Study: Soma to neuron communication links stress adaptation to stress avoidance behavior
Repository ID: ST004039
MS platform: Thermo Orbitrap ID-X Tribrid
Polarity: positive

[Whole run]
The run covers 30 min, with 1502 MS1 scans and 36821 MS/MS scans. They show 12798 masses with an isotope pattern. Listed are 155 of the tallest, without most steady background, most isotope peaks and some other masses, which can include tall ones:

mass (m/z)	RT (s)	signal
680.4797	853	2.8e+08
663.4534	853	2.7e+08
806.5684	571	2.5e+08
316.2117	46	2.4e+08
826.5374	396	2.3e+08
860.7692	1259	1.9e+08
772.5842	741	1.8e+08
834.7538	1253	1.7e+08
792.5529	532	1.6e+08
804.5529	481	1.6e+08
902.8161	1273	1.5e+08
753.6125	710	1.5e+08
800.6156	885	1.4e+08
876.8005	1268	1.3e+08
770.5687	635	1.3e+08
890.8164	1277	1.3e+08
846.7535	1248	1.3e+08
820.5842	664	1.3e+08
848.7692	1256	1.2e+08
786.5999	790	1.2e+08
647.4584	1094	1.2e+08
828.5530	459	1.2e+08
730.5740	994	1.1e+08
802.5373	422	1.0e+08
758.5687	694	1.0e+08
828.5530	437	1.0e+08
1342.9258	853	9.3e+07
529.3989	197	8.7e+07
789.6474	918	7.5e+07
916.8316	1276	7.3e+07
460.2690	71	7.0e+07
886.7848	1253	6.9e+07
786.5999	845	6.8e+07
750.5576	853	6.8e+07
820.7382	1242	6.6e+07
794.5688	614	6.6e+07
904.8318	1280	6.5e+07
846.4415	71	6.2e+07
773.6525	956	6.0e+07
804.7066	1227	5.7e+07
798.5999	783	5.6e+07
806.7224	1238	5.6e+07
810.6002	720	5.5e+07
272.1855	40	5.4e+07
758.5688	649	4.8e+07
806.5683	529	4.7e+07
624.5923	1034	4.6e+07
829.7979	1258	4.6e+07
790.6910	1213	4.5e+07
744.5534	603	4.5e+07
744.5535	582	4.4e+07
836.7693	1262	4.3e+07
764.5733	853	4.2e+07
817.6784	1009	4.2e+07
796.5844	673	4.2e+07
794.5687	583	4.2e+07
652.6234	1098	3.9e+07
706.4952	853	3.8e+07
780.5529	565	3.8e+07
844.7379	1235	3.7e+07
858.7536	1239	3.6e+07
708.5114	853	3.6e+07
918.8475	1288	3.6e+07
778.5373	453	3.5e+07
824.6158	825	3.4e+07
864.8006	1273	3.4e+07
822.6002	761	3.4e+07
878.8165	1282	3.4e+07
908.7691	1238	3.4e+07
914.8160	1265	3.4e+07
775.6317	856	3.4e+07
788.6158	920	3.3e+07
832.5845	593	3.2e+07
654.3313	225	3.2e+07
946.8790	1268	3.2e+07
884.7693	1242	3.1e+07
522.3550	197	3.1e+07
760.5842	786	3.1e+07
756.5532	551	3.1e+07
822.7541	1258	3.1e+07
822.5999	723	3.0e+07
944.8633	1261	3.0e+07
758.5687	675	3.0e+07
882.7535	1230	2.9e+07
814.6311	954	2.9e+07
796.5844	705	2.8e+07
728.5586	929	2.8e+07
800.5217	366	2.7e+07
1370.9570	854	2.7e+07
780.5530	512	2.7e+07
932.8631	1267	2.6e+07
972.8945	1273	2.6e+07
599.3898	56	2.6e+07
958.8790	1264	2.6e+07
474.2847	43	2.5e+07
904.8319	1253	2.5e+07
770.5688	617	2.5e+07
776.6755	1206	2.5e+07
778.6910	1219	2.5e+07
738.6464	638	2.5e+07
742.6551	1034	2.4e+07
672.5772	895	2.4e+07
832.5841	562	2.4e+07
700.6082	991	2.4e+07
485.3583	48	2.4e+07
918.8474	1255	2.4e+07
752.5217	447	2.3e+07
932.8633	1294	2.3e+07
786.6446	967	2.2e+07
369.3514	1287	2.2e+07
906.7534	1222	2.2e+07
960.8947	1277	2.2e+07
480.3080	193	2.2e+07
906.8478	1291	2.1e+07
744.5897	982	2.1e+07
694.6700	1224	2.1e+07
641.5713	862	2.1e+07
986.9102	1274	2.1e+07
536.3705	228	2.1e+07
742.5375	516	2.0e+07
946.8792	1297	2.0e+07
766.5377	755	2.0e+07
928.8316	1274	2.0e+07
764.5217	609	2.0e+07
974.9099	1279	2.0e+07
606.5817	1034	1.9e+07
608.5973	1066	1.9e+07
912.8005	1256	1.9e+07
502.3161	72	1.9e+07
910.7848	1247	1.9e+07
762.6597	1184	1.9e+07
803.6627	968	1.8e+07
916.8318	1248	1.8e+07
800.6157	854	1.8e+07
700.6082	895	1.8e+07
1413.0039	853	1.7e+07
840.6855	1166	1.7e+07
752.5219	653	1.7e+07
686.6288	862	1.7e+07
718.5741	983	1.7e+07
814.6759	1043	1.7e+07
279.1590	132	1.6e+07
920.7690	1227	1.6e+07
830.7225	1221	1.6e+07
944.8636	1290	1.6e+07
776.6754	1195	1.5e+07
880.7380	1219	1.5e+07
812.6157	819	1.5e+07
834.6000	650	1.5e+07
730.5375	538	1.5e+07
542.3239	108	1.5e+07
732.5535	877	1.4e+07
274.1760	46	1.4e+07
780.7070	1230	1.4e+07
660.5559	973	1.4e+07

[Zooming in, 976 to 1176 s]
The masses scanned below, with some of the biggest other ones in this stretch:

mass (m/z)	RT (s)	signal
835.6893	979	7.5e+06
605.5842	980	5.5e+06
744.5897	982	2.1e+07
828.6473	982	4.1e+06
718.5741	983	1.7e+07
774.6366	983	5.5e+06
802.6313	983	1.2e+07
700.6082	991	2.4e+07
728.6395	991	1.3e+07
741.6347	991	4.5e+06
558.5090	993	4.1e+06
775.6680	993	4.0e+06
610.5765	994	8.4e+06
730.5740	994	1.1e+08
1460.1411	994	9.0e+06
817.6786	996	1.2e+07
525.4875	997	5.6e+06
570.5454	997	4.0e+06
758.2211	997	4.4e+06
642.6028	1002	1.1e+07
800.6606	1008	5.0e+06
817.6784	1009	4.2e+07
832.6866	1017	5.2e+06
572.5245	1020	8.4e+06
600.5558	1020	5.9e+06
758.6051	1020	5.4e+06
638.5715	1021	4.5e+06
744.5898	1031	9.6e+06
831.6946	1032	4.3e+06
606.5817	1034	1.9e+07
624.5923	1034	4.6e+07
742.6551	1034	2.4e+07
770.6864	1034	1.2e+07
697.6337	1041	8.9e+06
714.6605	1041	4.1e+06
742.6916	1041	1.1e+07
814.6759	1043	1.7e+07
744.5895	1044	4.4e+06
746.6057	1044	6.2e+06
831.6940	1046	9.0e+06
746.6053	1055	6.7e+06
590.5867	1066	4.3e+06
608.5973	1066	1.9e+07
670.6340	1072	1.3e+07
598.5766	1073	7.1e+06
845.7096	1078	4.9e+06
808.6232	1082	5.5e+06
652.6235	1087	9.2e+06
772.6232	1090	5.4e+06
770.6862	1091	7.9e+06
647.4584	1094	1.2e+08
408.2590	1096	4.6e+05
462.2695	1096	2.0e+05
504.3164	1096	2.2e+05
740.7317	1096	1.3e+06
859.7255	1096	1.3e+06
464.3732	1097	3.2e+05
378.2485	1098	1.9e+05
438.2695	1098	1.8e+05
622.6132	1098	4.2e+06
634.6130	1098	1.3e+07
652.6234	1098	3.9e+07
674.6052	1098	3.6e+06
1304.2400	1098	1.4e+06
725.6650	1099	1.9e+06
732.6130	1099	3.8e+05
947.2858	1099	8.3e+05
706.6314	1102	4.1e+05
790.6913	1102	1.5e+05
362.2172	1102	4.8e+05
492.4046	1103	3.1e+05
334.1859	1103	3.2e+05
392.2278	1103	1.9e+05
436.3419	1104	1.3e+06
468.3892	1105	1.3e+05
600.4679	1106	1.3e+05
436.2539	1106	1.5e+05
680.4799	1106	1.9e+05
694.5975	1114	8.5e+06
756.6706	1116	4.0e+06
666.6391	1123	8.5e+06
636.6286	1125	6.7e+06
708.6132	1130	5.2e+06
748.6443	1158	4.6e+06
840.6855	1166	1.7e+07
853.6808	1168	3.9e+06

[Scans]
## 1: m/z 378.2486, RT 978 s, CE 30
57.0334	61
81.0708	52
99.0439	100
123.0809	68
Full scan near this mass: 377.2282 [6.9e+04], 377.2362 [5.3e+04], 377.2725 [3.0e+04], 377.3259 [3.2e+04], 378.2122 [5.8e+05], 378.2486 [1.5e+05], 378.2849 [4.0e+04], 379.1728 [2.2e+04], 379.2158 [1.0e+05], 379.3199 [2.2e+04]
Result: Ion formula probably C18H36NO7+. Estimated probability 0.81. The spectrum may be mixed.
Annotated peaks: 57.0334: C3H5O+; 99.0439: C5H7O2+; 123.0809: C8H11O+

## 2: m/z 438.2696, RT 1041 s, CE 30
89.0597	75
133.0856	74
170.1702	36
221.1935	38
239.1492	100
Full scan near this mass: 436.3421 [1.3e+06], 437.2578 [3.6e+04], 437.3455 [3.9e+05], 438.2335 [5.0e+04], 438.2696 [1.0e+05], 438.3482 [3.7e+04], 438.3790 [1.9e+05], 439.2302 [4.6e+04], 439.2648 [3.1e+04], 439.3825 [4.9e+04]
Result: Ion formula probably C20H40NO9+. This spectrum alone may not be enough to confirm it. Estimated probability 0.77. The spectrum may be mixed.
Annotated peaks: 89.0597: C4H9O2+; 133.0856: C6H13O3+; 239.1492: C10H23O6+ loss of C10H17NO3

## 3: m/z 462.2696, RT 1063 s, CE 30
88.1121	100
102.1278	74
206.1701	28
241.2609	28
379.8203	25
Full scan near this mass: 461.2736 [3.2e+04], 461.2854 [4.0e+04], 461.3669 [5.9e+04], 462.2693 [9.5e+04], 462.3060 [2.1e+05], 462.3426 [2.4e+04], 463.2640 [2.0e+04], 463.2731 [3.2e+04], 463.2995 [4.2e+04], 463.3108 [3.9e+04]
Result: Fragments with one fitting formula: 102.1278 C6H16N+, 88.1121 C5H14N+. Formula candidates: C22H40NO9+ 0.45. The spectrum may be mixed.

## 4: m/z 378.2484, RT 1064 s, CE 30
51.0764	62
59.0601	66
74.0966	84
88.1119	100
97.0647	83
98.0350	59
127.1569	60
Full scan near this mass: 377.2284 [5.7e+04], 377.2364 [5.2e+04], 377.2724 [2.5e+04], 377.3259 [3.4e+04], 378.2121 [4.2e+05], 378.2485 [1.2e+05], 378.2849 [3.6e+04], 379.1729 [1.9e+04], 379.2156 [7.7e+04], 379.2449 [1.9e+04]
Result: Ion formula probably C18H36NO7+. A better scan would help confirm this. Estimated probability 0.89. The spectrum may be mixed.
Annotated peaks: 74.0966: C4H12N+; 88.1119: C5H14N+; 97.0647: C6H9O+

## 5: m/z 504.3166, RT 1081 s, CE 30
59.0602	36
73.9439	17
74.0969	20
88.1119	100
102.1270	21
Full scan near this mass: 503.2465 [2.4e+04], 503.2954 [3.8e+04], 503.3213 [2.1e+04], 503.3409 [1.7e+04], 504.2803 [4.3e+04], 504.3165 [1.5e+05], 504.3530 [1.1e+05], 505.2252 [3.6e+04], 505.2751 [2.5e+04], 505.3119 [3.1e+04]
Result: Fragments with one fitting formula: 88.1119 C5H14N+, 59.0602 C2H7N2+. The spectrum may be mixed.

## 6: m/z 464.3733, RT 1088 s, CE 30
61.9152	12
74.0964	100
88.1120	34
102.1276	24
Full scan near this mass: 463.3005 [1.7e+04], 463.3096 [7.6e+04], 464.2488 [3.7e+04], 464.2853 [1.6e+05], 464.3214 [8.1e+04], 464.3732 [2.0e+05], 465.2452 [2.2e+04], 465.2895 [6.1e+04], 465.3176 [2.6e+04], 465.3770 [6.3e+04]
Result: Ion formula C28H50NO4+; adduct and structure open. Estimated probability 0.98.
Annotated peaks: 74.0964: C4H12N+; 88.1120: C5H14N+; 102.1276: C6H16N+

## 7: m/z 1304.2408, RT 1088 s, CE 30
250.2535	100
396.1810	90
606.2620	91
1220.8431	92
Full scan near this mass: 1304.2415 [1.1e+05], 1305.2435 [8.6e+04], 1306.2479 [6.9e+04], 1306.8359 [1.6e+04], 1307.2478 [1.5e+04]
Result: Ion formula C82H163N2O8+; adduct and structure open. A better scan would help confirm this.

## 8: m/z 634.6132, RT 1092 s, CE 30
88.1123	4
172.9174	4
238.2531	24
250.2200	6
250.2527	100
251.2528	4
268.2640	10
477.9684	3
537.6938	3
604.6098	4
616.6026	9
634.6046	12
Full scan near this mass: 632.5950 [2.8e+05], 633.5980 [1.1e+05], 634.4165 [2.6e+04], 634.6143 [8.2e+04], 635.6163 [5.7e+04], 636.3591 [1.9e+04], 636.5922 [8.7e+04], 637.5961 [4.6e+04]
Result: Likely formula C41H79NO3 ([M+H]+, ion C41H80NO3+). Estimated probability 0.98. Likely class: Sphingolipids.
Annotated peaks: 88.1123: C5H14N+; 238.2531: C16H32N+; 250.2527: C17H32N+; 616.6026: C41H78NO2+ loss of H2O; 634.6046: C41H80NO3+ precursor

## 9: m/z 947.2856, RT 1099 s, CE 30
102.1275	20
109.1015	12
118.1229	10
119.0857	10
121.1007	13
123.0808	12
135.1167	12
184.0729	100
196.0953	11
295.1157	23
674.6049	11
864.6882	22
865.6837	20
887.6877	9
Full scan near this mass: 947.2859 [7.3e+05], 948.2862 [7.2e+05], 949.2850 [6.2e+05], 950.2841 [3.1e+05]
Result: Fragments with one fitting formula: 135.1167 C10H15+, 121.1007 C9H13+, 119.0857 C9H11+, 118.1229 C6H16NO+, 102.1275 C6H16N+.

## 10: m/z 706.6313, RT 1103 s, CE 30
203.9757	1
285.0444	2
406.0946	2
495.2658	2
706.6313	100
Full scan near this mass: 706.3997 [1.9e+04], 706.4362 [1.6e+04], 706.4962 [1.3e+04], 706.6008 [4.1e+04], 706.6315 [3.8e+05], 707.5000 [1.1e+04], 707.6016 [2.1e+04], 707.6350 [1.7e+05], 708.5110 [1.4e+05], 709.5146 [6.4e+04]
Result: Ion formula probably C42H85NNaO5+. Another ion of the same compound would help confirm this.

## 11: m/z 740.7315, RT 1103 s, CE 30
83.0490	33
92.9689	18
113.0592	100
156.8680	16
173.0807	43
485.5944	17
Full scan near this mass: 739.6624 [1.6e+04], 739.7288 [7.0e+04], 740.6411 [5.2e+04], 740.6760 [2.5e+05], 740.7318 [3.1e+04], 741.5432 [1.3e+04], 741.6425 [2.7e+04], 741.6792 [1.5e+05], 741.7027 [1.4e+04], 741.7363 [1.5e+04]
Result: Fragments with one fitting formula: 173.0807 C8H13O4+, 113.0592 C6H9O2+, 83.0490 C5H7O+. The spectrum may be mixed.

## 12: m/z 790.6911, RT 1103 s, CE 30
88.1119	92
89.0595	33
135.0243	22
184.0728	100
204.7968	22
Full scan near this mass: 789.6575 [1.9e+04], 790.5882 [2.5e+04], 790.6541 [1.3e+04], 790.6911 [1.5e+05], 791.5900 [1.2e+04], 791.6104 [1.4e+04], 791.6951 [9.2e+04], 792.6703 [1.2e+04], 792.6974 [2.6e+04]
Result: Fragments with one fitting formula: 89.0595 C4H9O2+, 88.1119 C5H14N+.

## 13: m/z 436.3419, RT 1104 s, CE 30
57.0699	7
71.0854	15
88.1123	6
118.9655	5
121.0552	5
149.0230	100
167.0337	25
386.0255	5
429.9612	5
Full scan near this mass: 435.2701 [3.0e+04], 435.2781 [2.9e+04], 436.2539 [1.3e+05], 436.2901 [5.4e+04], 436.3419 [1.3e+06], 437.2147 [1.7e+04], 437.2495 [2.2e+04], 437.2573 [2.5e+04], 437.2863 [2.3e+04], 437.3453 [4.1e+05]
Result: Likely formula C26H42O4 ([M+NH4]+, ion C26H46NO4+). Estimated probability 0.92.
Possible structures for C26H42O4 [M+NH4]+ (probability): Dinonyl phthalate, CCCCCCCCCOC(=O)c1ccccc1C(=O)OCCCCCCCCC, p=11%; Octyl decyl phthalate, CCCCCCCCCCOC(=O)c1ccccc1C(=O)OCCCCCCCC, p=5%; 1-O-heptyl 2-O-undecyl benzene-1,2-dicarboxylate, CCCCCCCCCCCOC(=O)c1ccccc1C(=O)OCCCCCCC, p=4%; bis(2-ethylheptyl) benzene-1,2-dicarboxylate, CCCCCC(CC)COC(=O)c1ccccc1C(=O)OCC(CC)CCCCC, p=3%; something else, p=77%
Annotated peaks: 57.0699: C4H9+; 71.0854: C5H11+; 149.0230: C8H5O3+; 167.0337: C8H7O4+

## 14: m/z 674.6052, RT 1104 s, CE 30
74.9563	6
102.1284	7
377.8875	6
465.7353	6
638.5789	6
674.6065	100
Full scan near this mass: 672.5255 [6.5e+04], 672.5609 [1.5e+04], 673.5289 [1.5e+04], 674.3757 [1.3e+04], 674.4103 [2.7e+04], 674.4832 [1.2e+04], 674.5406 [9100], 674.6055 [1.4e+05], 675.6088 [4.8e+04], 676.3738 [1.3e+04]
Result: Ion formula C41H81NNaO4+; adduct and structure open. Another ion of the same compound would help confirm this.

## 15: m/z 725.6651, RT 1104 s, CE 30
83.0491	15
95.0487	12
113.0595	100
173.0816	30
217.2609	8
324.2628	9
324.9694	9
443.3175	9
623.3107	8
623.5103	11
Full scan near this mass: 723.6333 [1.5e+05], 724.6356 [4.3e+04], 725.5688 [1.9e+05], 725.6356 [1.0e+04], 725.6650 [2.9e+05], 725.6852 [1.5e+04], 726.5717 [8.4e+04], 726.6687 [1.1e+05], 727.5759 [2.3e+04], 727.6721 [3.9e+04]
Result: Formula candidates: C45H89O6+ 0.73. The first would be C45H88O6 as [M+H]+. Under C45H89O6+: assigned ions: 113.0595 C6H9O2+, 95.0487 C6H7O+, 83.0491 C5H7O+.

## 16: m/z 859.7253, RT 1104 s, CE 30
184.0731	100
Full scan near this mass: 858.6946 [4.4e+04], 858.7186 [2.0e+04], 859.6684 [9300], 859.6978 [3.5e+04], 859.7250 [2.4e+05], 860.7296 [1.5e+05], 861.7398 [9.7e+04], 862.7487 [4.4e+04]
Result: Likely the lipid SM 44:1;O3 (C49H99N2O7P, [M+H]+). Estimated probability 0.72.
Annotated peaks: 184.0731: C5H15NO4P+

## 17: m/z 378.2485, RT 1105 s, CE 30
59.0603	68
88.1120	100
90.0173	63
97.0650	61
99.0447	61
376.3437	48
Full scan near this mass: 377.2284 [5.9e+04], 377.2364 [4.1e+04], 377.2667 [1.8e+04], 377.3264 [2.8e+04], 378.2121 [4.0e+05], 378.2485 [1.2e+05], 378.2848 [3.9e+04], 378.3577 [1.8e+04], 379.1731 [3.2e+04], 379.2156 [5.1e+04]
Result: Ion formula probably C18H36NO7+. A better scan would help confirm this. Estimated probability 0.86. The spectrum may be mixed.
Annotated peaks: 88.1120: C5H14N+; 97.0650: C6H9O+; 99.0447: C5H7O2+

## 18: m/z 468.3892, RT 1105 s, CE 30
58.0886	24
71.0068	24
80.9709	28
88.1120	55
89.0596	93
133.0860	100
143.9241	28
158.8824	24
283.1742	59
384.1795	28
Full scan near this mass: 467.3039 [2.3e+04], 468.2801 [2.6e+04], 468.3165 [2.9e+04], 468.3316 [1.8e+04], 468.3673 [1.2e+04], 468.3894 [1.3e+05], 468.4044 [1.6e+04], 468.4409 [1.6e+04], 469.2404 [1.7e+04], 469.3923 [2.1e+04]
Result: Ion formula probably C24H54NO7+. Estimated probability 0.55.
Annotated peaks: 283.1742: C12H27O7+ loss of C12H27N

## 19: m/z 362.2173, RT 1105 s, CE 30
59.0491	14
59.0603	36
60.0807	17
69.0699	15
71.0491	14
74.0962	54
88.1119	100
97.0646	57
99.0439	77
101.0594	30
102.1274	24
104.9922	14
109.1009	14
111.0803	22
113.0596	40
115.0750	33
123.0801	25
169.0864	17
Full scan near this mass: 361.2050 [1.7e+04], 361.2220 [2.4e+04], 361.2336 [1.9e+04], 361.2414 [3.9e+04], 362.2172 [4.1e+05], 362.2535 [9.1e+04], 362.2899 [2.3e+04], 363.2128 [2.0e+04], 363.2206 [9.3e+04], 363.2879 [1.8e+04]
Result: Ion formula probably C17H32NO7+. Estimated probability 0.59.
Annotated peaks: 59.0491: C3H7O+; 69.0699: C5H9+; 71.0491: C4H7O+; 97.0646: C6H9O+; 99.0439: C5H7O2+; 101.0594: C5H9O2+; 109.1009: C8H13+; 111.0803: C7H11O+; 113.0596: C6H9O2+; 115.0750: C6H11O2+; 123.0801: C8H11O+; 169.0864: C9H13O3+ loss of C8H19NO4

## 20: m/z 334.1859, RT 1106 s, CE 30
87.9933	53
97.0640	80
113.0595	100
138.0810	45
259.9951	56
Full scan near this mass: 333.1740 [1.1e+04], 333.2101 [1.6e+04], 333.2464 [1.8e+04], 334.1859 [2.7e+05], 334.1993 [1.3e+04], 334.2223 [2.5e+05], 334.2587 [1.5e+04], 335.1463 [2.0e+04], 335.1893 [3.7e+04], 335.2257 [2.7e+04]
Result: Ion formula probably C15H28NO7+. A better scan would help confirm this. Estimated probability 0.89. The spectrum may be mixed.
Annotated peaks: 97.0640: C6H9O+; 113.0595: C6H9O2+

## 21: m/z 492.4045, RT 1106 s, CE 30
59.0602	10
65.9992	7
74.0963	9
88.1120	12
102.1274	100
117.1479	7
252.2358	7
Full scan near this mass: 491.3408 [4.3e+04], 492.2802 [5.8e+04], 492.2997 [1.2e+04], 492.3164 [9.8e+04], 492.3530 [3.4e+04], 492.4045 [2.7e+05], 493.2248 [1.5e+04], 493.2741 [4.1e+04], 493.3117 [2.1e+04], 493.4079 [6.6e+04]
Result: Ion formula probably C30H54NO4+. Estimated probability 0.80.

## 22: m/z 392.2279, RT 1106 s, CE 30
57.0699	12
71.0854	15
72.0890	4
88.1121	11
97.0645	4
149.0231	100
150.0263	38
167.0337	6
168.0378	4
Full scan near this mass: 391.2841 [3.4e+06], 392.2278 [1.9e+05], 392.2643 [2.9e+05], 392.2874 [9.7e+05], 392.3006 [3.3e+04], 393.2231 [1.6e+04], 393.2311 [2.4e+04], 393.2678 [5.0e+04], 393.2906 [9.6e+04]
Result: Ion formula probably C18H34NO8+. Another ion of the same compound would help confirm this. Estimated probability 0.58. The spectrum may be mixed.
Annotated peaks: 57.0699: C4H9+; 71.0854: C5H11+; 88.1121: C5H14N+; 97.0645: C6H9O+; 149.0231: C8H5O3+; 167.0337: C8H7O4+

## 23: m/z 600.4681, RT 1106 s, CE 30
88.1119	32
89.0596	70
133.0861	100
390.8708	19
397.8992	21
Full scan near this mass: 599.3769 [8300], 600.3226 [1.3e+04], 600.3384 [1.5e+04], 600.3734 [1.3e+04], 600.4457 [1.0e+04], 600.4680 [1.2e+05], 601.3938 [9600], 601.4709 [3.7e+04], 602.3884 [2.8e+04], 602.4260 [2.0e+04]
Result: Ion formula probably C30H66NO10+. Estimated probability 0.79.
Annotated peaks: 89.0596: C4H9O2+; 133.0861: C6H13O3+

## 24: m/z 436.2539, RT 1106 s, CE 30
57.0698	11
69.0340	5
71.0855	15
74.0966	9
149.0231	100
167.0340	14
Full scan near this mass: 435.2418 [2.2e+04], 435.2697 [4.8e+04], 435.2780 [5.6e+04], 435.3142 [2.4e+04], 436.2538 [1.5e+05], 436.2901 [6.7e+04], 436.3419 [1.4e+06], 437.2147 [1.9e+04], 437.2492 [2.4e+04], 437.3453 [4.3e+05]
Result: Fragments with one fitting formula: 74.0966 C4H12N+, 71.0855 C5H11+, 57.0698 C4H9+. The spectrum may be mixed.

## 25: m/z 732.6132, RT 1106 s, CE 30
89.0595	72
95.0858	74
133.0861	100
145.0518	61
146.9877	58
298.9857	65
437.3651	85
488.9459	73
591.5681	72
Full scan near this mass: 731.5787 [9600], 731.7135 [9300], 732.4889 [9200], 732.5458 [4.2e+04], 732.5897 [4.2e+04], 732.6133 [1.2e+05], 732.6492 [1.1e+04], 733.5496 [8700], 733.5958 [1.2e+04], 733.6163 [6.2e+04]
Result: Ion formula probably C45H82NO6+. A better scan would help confirm this.

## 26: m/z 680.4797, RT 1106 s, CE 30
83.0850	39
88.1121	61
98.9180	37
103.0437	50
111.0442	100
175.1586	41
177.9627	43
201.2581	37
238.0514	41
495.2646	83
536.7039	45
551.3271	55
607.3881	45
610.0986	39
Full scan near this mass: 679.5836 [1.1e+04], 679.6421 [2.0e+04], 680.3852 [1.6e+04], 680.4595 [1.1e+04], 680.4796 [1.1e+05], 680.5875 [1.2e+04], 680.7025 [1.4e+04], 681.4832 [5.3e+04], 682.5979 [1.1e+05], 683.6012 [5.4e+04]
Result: Ion formula probably C42H67NO4P+. A better scan would help confirm this.

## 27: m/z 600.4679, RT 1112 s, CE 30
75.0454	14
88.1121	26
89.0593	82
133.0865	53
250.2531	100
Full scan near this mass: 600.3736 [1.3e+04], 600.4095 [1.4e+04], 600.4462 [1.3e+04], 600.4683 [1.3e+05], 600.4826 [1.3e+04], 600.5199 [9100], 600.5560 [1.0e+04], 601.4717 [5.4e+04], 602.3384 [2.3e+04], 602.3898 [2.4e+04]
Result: Ion formula probably C30H66NO10+. Estimated probability 0.67.
Annotated peaks: 89.0593: C4H9O2+; 133.0865: C6H13O3+; 250.2531: C17H32N+

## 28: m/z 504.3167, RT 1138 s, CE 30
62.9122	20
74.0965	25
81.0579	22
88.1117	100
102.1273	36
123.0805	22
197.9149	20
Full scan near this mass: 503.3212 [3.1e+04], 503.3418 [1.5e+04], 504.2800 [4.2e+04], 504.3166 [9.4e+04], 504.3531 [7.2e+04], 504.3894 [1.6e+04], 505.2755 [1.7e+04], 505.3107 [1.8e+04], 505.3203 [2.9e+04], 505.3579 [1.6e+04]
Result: Fragments with one fitting formula: 123.0805 C8H11O+, 102.1273 C6H16N+, 88.1117 C5H14N+, 74.0965 C4H12N+. Formula candidates: C25H46NO9+ 0.73. The spectrum may be mixed.

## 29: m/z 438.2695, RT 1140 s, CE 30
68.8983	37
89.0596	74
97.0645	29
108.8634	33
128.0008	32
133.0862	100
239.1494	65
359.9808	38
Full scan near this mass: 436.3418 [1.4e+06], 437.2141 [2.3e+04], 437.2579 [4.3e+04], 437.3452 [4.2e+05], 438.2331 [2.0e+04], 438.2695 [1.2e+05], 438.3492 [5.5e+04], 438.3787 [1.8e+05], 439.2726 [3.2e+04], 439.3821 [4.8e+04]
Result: Ion formula probably C20H40NO9+. A better scan would help confirm this. Estimated probability 0.72. The spectrum may be mixed.
Annotated peaks: 89.0596: C4H9O2+; 97.0645: C6H9O+; 133.0862: C6H13O3+; 239.1494: C10H23O6+ loss of C10H17NO3

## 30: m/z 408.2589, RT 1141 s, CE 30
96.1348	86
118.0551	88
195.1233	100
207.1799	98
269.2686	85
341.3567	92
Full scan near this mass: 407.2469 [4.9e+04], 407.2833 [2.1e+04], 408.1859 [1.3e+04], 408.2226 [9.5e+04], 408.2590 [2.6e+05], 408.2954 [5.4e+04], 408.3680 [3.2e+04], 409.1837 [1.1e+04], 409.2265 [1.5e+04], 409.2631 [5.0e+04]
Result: Ion formula probably C19H38NO8+. A better scan would help confirm this. Some main peaks are unassigned, so the spectrum may be mixed.

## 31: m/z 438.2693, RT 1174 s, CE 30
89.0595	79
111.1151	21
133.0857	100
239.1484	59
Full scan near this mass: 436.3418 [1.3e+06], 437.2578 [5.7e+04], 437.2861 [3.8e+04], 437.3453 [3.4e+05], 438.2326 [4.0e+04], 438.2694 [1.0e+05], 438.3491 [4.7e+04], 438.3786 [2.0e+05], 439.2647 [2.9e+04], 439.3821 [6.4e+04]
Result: Ion formula probably C20H40NO9+. Another ion of the same compound would help confirm this. Estimated probability 0.64. The spectrum may be mixed.
Annotated peaks: 89.0595: C4H9O2+; 133.0857: C6H13O3+; 239.1484: C10H23O6+ loss of C10H17NO3

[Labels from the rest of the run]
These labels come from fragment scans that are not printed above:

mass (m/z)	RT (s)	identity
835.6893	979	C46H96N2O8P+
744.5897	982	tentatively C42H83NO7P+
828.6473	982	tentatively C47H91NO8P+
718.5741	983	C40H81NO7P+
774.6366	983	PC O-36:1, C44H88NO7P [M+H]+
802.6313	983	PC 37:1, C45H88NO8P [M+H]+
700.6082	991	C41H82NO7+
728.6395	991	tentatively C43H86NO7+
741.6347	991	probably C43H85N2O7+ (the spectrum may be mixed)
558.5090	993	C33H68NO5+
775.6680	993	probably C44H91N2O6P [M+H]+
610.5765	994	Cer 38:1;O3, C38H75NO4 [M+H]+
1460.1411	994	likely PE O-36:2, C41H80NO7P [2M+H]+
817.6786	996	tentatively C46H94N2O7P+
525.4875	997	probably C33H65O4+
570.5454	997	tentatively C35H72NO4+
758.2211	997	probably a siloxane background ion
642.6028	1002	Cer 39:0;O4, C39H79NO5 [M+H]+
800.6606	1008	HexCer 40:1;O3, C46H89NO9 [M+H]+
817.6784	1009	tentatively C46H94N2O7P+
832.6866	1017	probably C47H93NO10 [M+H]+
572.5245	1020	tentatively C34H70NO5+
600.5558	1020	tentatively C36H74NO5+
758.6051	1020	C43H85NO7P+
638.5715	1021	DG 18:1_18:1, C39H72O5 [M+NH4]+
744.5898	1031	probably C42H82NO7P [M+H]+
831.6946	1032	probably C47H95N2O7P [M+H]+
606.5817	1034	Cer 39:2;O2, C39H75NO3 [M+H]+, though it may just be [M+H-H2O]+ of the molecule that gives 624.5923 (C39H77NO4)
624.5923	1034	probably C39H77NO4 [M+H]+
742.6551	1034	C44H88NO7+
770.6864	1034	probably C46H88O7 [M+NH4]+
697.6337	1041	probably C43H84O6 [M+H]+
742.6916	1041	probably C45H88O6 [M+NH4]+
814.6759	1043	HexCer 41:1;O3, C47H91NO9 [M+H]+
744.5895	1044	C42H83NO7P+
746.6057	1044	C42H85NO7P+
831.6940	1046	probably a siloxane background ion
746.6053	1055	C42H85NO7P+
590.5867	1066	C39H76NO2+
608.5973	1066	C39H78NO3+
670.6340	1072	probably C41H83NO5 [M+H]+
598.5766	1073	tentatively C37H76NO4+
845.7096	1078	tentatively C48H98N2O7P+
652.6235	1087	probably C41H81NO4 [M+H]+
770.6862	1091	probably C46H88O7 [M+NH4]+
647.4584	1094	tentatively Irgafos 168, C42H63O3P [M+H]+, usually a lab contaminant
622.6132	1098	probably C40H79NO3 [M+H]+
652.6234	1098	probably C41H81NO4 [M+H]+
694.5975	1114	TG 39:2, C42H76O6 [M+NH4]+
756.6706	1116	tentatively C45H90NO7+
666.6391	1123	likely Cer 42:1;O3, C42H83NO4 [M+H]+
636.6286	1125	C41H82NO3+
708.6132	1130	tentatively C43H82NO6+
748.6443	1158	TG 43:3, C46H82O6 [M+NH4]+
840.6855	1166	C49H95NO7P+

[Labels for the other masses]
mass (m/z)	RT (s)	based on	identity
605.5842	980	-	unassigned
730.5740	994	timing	probably [M+H]+ of the molecule that gives 1460.1411 (likely PE O-36:2)
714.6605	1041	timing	probably [M+NH4]+ of the molecule that gives 697.6337 (C43H84O6)
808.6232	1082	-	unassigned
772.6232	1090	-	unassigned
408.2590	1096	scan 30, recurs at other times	tentatively C19H38NO8+ (the spectrum may be mixed) (perhaps background, or a peak's tail)
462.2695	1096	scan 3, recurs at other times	unassigned (perhaps background, or a peak's tail)
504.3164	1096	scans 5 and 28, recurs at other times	unassigned (perhaps background, or a peak's tail)
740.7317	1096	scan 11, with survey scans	probably an isotope peak of 739.7283
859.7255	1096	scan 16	likely SM 44:1;O3, C49H99N2O7P [M+H]+
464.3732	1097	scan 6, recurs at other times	C28H50NO4+ (perhaps background, or a peak's tail)
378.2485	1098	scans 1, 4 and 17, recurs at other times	tentatively C18H36NO7+ (the spectrum may be mixed) (perhaps background, or a peak's tail)
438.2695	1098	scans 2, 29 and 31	tentatively C20H40NO9+ (the spectrum may be mixed)
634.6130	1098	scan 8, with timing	probably [M+H-H2O]+ of the molecule that gives 652.6234 (C41H81NO4)
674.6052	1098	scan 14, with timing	probably [M+Na]+ of the molecule that gives 652.6234 (C41H81NO4)
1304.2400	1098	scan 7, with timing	probably [2M+H]+ of the molecule that gives 652.6234 (C41H81NO4)
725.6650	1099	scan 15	unassigned
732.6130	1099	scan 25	tentatively C45H82NO6+
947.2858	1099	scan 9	unassigned
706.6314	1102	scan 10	tentatively C42H85NNaO5+
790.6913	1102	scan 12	unassigned
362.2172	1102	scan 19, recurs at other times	tentatively C17H32NO7+ (perhaps background, or a peak's tail)
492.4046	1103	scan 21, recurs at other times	tentatively C30H54NO4+ (perhaps background, or a peak's tail)
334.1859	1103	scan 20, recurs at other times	tentatively C15H28NO7+ (the spectrum may be mixed) (perhaps background, or a peak's tail)
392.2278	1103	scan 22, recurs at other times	tentatively C18H34NO8+ (the spectrum may be mixed) (perhaps background, or a peak's tail)
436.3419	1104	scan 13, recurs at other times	probably C26H42O4 [M+NH4]+ (perhaps background, or a peak's tail)
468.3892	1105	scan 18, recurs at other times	tentatively C24H54NO7+ (perhaps background, or a peak's tail)
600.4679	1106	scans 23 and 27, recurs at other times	tentatively C30H66NO10+ (perhaps background, or a peak's tail)
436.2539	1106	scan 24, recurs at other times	unassigned (perhaps background, or a peak's tail)
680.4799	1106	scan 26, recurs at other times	tentatively C42H67NO4P+ (perhaps background, or a peak's tail)
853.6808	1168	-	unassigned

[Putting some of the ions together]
- At 994 s, 2 masses probably come from one molecule, likely PE O-36:2 (C41H80NO7P): 1460.1411 [2M+H]+ and 730.5740 [M+H]+.
- At 1041 s, 2 masses probably come from one molecule, C43H84O6: 697.6337 [M+H]+ and 714.6605 [M+NH4]+.
- At 1098 s, 4 masses probably come from one molecule, C41H81NO4: 652.6234 [M+H]+, 674.6052 [M+Na]+, 634.6130 [M+H-H2O]+ and 1304.2400 [2M+H]+.